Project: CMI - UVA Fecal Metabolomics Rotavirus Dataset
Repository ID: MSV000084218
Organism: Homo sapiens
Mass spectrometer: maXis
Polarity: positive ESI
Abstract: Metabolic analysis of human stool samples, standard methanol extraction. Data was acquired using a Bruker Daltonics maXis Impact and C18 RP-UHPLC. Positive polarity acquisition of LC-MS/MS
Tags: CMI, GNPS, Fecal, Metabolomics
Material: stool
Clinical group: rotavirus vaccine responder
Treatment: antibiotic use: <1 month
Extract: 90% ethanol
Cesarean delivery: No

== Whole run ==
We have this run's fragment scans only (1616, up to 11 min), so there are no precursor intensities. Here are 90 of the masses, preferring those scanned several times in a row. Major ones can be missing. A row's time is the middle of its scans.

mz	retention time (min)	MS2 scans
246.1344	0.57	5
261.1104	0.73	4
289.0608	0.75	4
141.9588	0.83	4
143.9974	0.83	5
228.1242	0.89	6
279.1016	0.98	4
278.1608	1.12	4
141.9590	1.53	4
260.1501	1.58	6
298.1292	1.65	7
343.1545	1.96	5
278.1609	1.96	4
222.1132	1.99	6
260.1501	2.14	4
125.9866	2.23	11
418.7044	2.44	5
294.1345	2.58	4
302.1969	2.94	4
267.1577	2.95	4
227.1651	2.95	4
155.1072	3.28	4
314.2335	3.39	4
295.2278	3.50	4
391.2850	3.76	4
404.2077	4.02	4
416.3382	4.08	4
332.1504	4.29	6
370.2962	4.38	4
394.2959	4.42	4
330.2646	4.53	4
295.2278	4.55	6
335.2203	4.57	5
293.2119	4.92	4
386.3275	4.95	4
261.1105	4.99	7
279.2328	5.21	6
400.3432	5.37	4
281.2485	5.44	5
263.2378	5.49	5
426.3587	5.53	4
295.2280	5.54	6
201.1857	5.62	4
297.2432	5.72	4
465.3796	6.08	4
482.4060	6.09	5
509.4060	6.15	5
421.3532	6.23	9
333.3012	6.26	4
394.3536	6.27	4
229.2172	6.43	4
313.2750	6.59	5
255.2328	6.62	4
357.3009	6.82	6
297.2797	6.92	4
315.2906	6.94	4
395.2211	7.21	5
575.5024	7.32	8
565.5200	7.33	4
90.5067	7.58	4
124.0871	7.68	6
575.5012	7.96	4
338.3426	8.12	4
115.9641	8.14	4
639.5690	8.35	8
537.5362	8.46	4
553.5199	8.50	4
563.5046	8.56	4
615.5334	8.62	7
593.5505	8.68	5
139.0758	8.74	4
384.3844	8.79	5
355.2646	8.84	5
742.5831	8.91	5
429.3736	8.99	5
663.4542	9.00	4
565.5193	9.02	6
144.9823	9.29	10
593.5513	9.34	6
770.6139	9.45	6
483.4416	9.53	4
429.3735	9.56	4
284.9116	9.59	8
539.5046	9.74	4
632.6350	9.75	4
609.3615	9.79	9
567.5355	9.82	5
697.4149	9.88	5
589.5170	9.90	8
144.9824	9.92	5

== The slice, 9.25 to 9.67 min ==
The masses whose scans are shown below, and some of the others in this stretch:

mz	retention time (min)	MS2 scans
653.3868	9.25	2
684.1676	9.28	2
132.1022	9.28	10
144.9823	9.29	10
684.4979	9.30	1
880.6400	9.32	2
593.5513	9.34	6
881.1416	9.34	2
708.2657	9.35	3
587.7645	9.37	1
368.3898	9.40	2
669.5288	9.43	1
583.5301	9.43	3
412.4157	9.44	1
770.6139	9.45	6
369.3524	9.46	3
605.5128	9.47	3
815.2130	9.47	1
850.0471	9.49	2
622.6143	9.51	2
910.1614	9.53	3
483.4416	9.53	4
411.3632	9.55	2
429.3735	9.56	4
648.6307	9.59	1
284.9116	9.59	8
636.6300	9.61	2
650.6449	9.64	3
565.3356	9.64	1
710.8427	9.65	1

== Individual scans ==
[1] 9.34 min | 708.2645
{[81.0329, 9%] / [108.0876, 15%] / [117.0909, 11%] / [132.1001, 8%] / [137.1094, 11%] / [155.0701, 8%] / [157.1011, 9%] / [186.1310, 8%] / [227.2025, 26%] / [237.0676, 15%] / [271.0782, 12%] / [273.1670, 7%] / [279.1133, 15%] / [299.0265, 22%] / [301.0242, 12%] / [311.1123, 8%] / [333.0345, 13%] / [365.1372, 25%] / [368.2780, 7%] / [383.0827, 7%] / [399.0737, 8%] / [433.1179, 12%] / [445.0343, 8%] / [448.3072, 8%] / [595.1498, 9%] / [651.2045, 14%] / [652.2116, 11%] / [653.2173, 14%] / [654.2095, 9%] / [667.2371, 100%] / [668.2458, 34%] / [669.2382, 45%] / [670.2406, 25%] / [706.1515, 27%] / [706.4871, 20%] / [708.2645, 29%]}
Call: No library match. Formula: undetermined. Low-mass fragments fit 157.1011 C12H13+, 117.0909 C6H13O2+.

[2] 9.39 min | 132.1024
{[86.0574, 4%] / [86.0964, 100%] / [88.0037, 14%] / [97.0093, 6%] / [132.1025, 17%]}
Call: Ion C6H14NO2+, likely [M+H]+ of C6H13NO2; structure open. Estimated probability 0.98. Likely class: Carboxylic acids and derivatives.
Ranked candidates for C6H13NO2 [M+H]+:
Leucine, CC(C)CC(N)C(=O)O: 0.13
Isoleucine, CCC(C)C(N)C(=O)O: 0.06
Norleucine, CCCCC(N)C(=O)O: 0.04
none of these: 0.77
Assigned peaks:
132.1025 = precursor
86.0964 = C5H12N+

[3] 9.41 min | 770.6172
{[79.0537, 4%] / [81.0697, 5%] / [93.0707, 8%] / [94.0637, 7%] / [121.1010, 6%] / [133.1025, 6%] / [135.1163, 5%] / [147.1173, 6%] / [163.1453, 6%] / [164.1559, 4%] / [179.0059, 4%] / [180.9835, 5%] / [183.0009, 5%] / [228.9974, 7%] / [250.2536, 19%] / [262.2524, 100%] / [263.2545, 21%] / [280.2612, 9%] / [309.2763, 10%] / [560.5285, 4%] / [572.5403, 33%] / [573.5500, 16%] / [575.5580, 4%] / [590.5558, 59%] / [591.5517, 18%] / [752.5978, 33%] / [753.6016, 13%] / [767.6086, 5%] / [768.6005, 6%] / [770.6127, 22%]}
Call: Lipid HexCer 38:2;O3 (C44H83NO9, [M+H]+); chains and positions are not fixed. Estimated probability 0.92.
Assigned peaks:
770.6127 = precursor
591.5517 = C42H71O+
575.5580 = C42H71+
573.5500 = C38H71NO2+•
572.5403 = C38H70NO2+
262.2524 = C18H32N+
250.2536 = C17H32N+
228.9974 = C8H5O8+
147.1173 = C11H15+
135.1163 = C10H15+
121.1010 = C9H13+
93.0707 = C7H9+
81.0697 = C6H9+
79.0537 = C6H7+

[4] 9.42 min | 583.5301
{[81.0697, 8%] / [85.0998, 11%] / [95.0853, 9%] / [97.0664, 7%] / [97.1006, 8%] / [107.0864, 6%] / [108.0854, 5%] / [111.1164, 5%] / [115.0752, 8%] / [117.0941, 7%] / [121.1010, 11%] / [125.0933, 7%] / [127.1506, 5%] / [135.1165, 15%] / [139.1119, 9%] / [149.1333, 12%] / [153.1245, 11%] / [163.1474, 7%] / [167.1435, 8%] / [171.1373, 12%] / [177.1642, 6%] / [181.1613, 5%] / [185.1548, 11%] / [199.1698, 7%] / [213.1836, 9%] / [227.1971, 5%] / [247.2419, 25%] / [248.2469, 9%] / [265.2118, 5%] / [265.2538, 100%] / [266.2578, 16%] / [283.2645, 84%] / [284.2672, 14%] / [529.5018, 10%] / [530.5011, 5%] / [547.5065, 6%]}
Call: Ion C36H71O5+, likely [M+H]+ of C36H70O5; structure open. Estimated probability 0.94. Likely class: Fatty Acyls.
Ranked candidates for C36H70O5 [M+H]+:
12-(12-hydroxyoctadecanoyloxy)octadecanoic acid, CCCCCCC(O)CCCCCCCCCCC(=O)OC(CCCCCC)CCCCCCCCCCC(=O)O: 0.13
12-(7-hydroxyoctadecanoyloxy)octadecanoic acid, CCCCCCCCCCCC(O)CCCCCC(=O)OC(CCCCCC)CCCCCCCCCCC(=O)O: 0.06
none of these: 0.81
Assigned peaks:
283.2645 = C18H35O2+
265.2538 = C18H33O+
247.2419 = C18H31+
199.1698 = C12H23O2+
185.1548 = C11H21O2+
177.1642 = C13H21+
171.1373 = C10H19O2+
167.1435 = C11H19O+
149.1333 = C11H17+
139.1119 = C9H15O+
135.1165 = C10H15+
121.1010 = C9H13+
115.0752 = C6H11O2+
111.1164 = C8H15+
107.0864 = C8H11+
97.1006 = C7H13+
95.0853 = C7H11+
81.0697 = C6H9+

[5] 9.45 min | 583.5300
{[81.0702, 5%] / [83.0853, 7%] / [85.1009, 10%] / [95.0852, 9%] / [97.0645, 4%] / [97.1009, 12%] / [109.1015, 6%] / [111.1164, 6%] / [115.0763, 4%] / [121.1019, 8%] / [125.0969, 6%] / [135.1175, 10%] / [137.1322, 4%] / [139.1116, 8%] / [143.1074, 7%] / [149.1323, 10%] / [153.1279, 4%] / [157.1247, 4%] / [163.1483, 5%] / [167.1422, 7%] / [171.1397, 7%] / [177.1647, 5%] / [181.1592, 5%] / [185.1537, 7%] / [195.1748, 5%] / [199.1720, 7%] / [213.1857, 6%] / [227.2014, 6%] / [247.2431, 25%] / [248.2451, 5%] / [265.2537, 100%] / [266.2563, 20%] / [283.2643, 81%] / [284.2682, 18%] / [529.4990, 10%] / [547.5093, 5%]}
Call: Ion C36H71O5+, likely [M+H]+ of C36H70O5; structure open. Estimated probability 0.96.
Ranked candidates for C36H70O5 [M+H]+:
12-(12-hydroxyoctadecanoyloxy)octadecanoic acid, CCCCCCC(O)CCCCCCCCCCC(=O)OC(CCCCCC)CCCCCCCCCCC(=O)O: 0.13
12-(7-hydroxyoctadecanoyloxy)octadecanoic acid, CCCCCCCCCCCC(O)CCCCCC(=O)OC(CCCCCC)CCCCCCCCCCC(=O)O: 0.06
none of these: 0.81
Assigned peaks:
547.5093 = C36H67O3+
529.4990 = C36H65O2+
283.2643 = C18H35O2+
265.2537 = C18H33O+
247.2431 = C18H31+
227.2014 = C14H27O2+
213.1857 = C13H25O2+
195.1748 = C13H23O+
185.1537 = C11H21O2+
181.1592 = C12H21O+
177.1647 = C13H21+
163.1483 = C12H19+
153.1279 = C10H17O+
149.1323 = C11H17+
143.1074 = C8H15O2+
139.1116 = C9H15O+
137.1322 = C10H17+
135.1175 = C10H15+
125.0969 = C8H13O+
121.1019 = C9H13+
115.0763 = C6H11O2+
111.1164 = C8H15+
109.1015 = C8H13+
97.1009 = C7H13+
97.0645 = C6H9O+
95.0852 = C7H11+
85.1009 = C6H13+
83.0853 = C6H11+
81.0702 = C6H9+

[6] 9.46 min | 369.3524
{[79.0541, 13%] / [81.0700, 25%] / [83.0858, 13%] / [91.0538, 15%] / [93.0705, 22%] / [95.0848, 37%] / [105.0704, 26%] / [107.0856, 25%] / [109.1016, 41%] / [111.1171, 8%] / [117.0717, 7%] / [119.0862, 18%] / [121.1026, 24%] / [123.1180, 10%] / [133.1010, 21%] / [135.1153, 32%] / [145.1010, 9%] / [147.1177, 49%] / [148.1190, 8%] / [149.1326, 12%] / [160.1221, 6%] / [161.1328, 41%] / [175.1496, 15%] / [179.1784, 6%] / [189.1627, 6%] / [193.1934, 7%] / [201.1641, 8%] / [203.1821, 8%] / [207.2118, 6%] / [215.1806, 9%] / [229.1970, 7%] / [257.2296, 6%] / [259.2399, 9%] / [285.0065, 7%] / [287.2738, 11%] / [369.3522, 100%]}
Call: Ion formula C27H45+; adduct and structure open. Estimated probability 1.00. Likely class: Steroids and steroid derivatives.
Assigned peaks:
369.3522 = precursor
287.2738 = C21H35+
215.1806 = C16H23+
207.2118 = C15H27+
201.1641 = C15H21+
161.1328 = C12H17+
149.1326 = C11H17+
147.1177 = C11H15+
145.1010 = C11H13+
133.1010 = C10H13+
119.0862 = C9H11+
111.1171 = C8H15+
109.1016 = C8H13+
107.0856 = C8H11+
105.0704 = C8H9+
95.0848 = C7H11+
93.0705 = C7H9+
91.0538 = C7H7+
83.0858 = C6H11+
81.0700 = C6H9+
79.0541 = C6H7+

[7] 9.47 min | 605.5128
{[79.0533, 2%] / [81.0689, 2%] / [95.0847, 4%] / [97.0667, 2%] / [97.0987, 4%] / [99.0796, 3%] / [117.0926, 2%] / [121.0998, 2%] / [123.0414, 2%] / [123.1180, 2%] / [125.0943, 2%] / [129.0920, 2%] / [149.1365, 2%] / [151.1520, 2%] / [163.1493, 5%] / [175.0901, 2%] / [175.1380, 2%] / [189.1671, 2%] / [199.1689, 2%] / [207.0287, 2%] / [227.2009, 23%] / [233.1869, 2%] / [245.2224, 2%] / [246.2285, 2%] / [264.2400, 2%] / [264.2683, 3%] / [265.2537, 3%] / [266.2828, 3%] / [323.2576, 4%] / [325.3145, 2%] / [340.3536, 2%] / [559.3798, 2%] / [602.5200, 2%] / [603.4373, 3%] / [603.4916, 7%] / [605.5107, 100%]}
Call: Comes out with scan 4, and together they fit one molecule, C36H70O5, as [M+H]+ there and [M+Na]+ here. That would make the ion C36H70NaO5+.
Assigned peaks:
605.5107 = precursor
323.2576 = C20H35O3+
265.2537 = C18H33O+
227.2009 = C14H27O2+
199.1689 = C12H23O2+
163.1493 = C12H19+
129.0920 = C7H13O2+
125.0943 = C6H14NaO+
123.1180 = C9H15+
123.0414 = C5H8NaO2+
99.0796 = C6H11O+
95.0847 = C7H11+

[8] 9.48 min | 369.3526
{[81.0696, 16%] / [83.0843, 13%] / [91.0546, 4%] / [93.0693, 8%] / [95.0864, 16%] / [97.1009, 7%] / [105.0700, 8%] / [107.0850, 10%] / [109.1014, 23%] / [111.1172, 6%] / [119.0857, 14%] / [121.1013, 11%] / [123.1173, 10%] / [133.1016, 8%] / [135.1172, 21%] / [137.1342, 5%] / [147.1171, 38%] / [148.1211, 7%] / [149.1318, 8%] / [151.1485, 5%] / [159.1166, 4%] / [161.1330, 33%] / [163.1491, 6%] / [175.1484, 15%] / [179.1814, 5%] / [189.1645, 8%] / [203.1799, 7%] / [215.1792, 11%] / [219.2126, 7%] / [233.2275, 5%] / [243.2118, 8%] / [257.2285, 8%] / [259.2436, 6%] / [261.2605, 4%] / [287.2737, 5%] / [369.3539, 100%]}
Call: Ion formula C27H45+; adduct and structure open. Estimated probability 1.00. Likely class: Steroids and steroid derivatives.
Assigned peaks:
369.3539 = precursor
287.2737 = C21H35+
243.2118 = C18H27+
233.2275 = C17H29+
215.1792 = C16H23+
203.1799 = C15H23+
189.1645 = C14H21+
175.1484 = C13H19+
163.1491 = C12H19+
161.1330 = C12H17+
159.1166 = C12H15+
151.1485 = C11H19+
149.1318 = C11H17+
147.1171 = C11H15+
135.1172 = C10H15+
133.1016 = C10H13+
123.1173 = C9H15+
121.1013 = C9H13+
119.0857 = C9H11+
111.1172 = C8H15+
109.1014 = C8H13+
107.0850 = C8H11+
105.0700 = C8H9+
97.1009 = C7H13+
95.0864 = C7H11+
93.0693 = C7H9+
91.0546 = C7H7+
81.0696 = C6H9+

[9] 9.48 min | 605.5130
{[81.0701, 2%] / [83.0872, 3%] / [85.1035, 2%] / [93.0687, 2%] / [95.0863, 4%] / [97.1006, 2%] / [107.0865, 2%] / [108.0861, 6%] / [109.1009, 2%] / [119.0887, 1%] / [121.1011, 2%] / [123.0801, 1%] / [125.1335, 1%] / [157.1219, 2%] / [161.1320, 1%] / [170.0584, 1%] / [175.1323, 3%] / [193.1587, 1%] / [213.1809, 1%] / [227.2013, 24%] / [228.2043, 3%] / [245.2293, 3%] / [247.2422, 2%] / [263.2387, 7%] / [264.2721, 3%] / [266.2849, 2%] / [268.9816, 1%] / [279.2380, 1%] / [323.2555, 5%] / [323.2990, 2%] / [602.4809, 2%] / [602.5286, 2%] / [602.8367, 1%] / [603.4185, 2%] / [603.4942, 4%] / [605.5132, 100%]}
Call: Comes out with scan 4, and the two masses fit one molecule, C36H70O5, as [M+H]+ there and [M+Na]+ here. The ion is then C36H70NaO5+.
Assigned peaks:
605.5132 = precursor
323.2555 = C18H36NaO3+
247.2422 = C18H31+
227.2013 = C14H27O2+
193.1587 = C13H21O+
175.1323 = C9H19O3+
161.1320 = C12H17+
157.1219 = C9H17O2+
125.1335 = C9H17+
123.0801 = C8H11O+
121.1011 = C9H13+
109.1009 = C8H13+
107.0865 = C8H11+
97.1006 = C7H13+
95.0863 = C7H11+
81.0701 = C6H9+

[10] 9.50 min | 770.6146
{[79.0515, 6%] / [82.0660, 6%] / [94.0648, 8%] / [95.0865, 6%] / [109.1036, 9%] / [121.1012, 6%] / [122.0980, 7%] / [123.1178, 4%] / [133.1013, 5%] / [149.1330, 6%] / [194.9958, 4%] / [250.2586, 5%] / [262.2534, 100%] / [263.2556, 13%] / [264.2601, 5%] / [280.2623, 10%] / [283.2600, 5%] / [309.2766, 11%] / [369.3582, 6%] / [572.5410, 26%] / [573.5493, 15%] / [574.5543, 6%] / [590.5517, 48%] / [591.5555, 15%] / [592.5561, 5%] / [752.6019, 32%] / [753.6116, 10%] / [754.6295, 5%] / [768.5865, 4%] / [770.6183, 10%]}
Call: Ion C44H84NO9+, likely [M+H]+ of C44H83NO9; structure open. Estimated probability 0.93. Likely class: Sphingolipids.
Assigned peaks:
770.6183 = precursor
752.6019 = C44H82NO8+
590.5517 = C38H72NO3+
573.5493 = C38H71NO2+•
572.5410 = C38H70NO2+
262.2534 = C18H32N+
149.1330 = C11H17+
133.1013 = C10H13+
123.1178 = C9H15+
121.1012 = C9H13+
95.0865 = C7H11+
94.0648 = C6H8N+
82.0660 = C5H8N+

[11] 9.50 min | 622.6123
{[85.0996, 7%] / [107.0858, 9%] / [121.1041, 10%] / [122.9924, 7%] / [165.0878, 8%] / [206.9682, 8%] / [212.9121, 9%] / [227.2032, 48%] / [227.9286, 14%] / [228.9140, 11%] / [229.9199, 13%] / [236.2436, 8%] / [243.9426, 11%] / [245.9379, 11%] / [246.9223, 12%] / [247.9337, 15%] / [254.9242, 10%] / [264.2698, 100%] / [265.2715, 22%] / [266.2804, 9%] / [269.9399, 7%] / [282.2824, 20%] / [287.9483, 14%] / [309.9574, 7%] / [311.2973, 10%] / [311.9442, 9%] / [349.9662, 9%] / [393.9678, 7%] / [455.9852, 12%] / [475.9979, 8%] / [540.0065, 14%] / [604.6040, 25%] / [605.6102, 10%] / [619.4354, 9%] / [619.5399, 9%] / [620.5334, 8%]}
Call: Best ion formula, uncertain: C40H80NO3+. This scan alone may not settle the call.

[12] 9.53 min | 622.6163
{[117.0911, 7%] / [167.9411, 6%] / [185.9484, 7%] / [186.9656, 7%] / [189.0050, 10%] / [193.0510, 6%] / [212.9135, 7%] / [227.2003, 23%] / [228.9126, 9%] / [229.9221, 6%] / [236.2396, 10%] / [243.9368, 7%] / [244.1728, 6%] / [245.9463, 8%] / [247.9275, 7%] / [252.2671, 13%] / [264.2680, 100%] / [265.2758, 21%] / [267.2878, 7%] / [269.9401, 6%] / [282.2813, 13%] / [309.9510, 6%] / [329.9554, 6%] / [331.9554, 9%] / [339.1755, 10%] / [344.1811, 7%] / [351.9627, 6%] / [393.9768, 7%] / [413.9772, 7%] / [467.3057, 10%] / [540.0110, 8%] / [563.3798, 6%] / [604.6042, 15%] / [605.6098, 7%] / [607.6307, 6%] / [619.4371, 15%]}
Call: Level 3: Cer 18:1;O2/22:0 | C40H79NO3 | [M+H]+.
Assigned peaks:
604.6042 = C40H78NO2+
264.2680 = C18H34N+
227.2003 = C14H27O2+
117.0911 = C6H13O2+

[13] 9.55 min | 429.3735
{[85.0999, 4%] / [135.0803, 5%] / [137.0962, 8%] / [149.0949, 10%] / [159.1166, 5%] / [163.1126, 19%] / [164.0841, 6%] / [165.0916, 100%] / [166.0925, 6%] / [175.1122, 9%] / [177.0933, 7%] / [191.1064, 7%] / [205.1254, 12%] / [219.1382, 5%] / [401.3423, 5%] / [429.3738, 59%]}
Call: Ion formula C29H49O2+; adduct and structure open. Estimated probability 0.98. Likely class: Prenol lipids.
Ranked candidates for C29H48O2 [M+H]+:
Cc1c(C)c2c(c(C)c1O)CCC(C)(C=CCC(C)CCCC(C)CCCC(C)C)O2: 0.26
none of these: 0.74
Assigned peaks:
429.3738 = precursor
401.3423 = C27H45O2+
219.1382 = C14H19O2+
191.1064 = C12H15O2+
175.1122 = C12H15O+
165.0916 = C10H13O2+
163.1126 = C11H15O+
159.1166 = C12H15+
137.0962 = C9H13O+
135.0803 = C9H11O+

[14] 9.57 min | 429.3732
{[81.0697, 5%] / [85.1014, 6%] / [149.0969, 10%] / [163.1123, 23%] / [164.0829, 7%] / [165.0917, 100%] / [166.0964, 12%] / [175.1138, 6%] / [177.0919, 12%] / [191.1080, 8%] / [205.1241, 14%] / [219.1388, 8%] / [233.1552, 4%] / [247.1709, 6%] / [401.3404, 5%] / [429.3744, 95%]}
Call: Ion formula C29H49O2+; adduct and structure open. Estimated probability 0.98. Likely class: Prenol lipids.
Ranked candidates for C29H48O2 [M+H]+:
Cc1c(C)c2c(c(C)c1O)CCC(C)(C=CCC(C)CCCC(C)CCCC(C)C)O2: 0.26
none of these: 0.74
Assigned peaks:
429.3744 = precursor
219.1388 = C14H19O2+
177.0919 = C11H13O2+
165.0917 = C10H13O2+
163.1123 = C11H15O+
149.0969 = C10H13O+
85.1014 = C6H13+
81.0697 = C6H9+

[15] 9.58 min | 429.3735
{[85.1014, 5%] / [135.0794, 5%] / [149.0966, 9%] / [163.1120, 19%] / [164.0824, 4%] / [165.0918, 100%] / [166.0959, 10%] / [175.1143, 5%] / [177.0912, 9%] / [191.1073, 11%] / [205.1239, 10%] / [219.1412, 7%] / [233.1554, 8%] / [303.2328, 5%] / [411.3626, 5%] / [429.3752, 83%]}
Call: Ion formula C29H49O2+; adduct and structure open. Estimated probability 0.99. Likely class: Prenol lipids.
Ranked candidates:
Cc1c(C)c2c(c(C)c1O)C=CC(C)(CCCC(C)CCCC(C)CCCC(C)C)O2 as [M+H]+: 0.12
Tocopherylquinone, CC1=C(C)C(=O)C(CCC(C)(O)CCCC(C)CCCC(C)CCCC(C)C)=C(C)C1=O as [M+H-H2O]+: 0.09
Cc1c(C)c2c(c(C)c1O)CCC(C)(CCCC(C)CCCC(C)CCCC(C)(C)O)O2 as [M+H-H2O]+: 0.04
13-hydroxy-alpha-tocopherol, Cc1c(C)c2c(c(C)c1O)CCC(C)(CCCC(C)CCCC(C)CCCC(C)CO)O2 as [M+H-H2O]+: 0.03
none of these: 0.72
Assigned peaks:
429.3752 = precursor
411.3626 = C29H47O+
303.2328 = C20H31O2+
191.1073 = C12H15O2+
177.0912 = C11H13O2+
165.0918 = C10H13O2+
163.1120 = C11H15O+
149.0966 = C10H13O+
85.1014 = C6H13+

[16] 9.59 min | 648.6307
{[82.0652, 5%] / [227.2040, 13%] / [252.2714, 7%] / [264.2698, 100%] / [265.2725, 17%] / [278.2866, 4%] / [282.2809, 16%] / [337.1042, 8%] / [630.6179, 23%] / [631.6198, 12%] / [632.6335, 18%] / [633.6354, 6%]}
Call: Fragments are those of a ceramide. Mass fits Cer 18:1;O2/24:1, C42H81NO3, as [M+H]+.
Assigned peaks:
630.6179 = C42H80NO2+
264.2698 = C18H34N+
82.0652 = C5H8N+

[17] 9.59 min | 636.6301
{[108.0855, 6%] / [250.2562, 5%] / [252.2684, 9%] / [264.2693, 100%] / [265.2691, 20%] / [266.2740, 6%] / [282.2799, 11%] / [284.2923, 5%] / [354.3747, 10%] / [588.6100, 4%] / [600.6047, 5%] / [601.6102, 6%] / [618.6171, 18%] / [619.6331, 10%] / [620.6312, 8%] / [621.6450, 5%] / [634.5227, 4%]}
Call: Lipid: Cer 18:1;O2/23:0 (C41H81NO3, [M+H]+).
Assigned peaks:
618.6171 = C41H80NO2+
588.6100 = C40H78NO+
354.3747 = C23H48NO+
282.2799 = C18H36NO+
264.2693 = C18H34N+
252.2684 = C17H34N+

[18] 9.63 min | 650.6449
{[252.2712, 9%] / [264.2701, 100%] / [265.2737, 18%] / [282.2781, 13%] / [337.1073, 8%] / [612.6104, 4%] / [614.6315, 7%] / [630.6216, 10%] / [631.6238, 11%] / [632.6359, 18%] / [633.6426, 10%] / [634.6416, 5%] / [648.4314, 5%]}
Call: Fragments are those of a ceramide. Mass fits Cer 18:1;O2/24:0, C42H83NO3, as [M+H]+.
Assigned peaks:
632.6359 = C42H82NO2+

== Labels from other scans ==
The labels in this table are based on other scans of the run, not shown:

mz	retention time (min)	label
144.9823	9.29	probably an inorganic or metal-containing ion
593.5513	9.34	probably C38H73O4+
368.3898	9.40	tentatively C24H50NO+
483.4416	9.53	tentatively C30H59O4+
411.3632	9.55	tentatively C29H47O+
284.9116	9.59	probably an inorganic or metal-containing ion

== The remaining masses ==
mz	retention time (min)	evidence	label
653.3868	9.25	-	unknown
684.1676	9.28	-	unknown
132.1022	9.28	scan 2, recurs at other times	probably C6H13NO2 [M+H]+ (perhaps background, or a peak's tail)
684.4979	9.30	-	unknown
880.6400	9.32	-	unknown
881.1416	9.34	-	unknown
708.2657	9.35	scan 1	unknown
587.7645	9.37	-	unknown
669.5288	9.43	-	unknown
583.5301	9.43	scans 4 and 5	probably C36H70O5 [M+H]+
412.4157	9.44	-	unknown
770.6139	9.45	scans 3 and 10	HexCer 38:2;O3, C44H83NO9 [M+H]+
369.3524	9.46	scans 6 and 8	C27H45+
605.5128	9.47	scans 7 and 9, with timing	probably [M+Na]+ of the molecule that gives 583.5301 (C36H70O5)
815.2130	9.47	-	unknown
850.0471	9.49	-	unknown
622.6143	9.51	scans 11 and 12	Cer 18:1;O2/22:0, C40H79NO3 [M+H]+
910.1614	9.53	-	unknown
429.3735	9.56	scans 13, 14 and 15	C29H49O2+
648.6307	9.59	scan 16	Cer 18:1;O2/24:1, C42H81NO3 [M+H]+
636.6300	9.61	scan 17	Cer 18:1;O2/23:0, C41H81NO3 [M+H]+
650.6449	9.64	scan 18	Cer 18:1;O2/24:0, C42H83NO3 [M+H]+
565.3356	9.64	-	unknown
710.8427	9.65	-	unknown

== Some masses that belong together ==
- At 9.43 min, 2 masses probably come from one molecule, C36H70O5: 583.5301 [M+H]+ and 605.5128 [M+Na]+.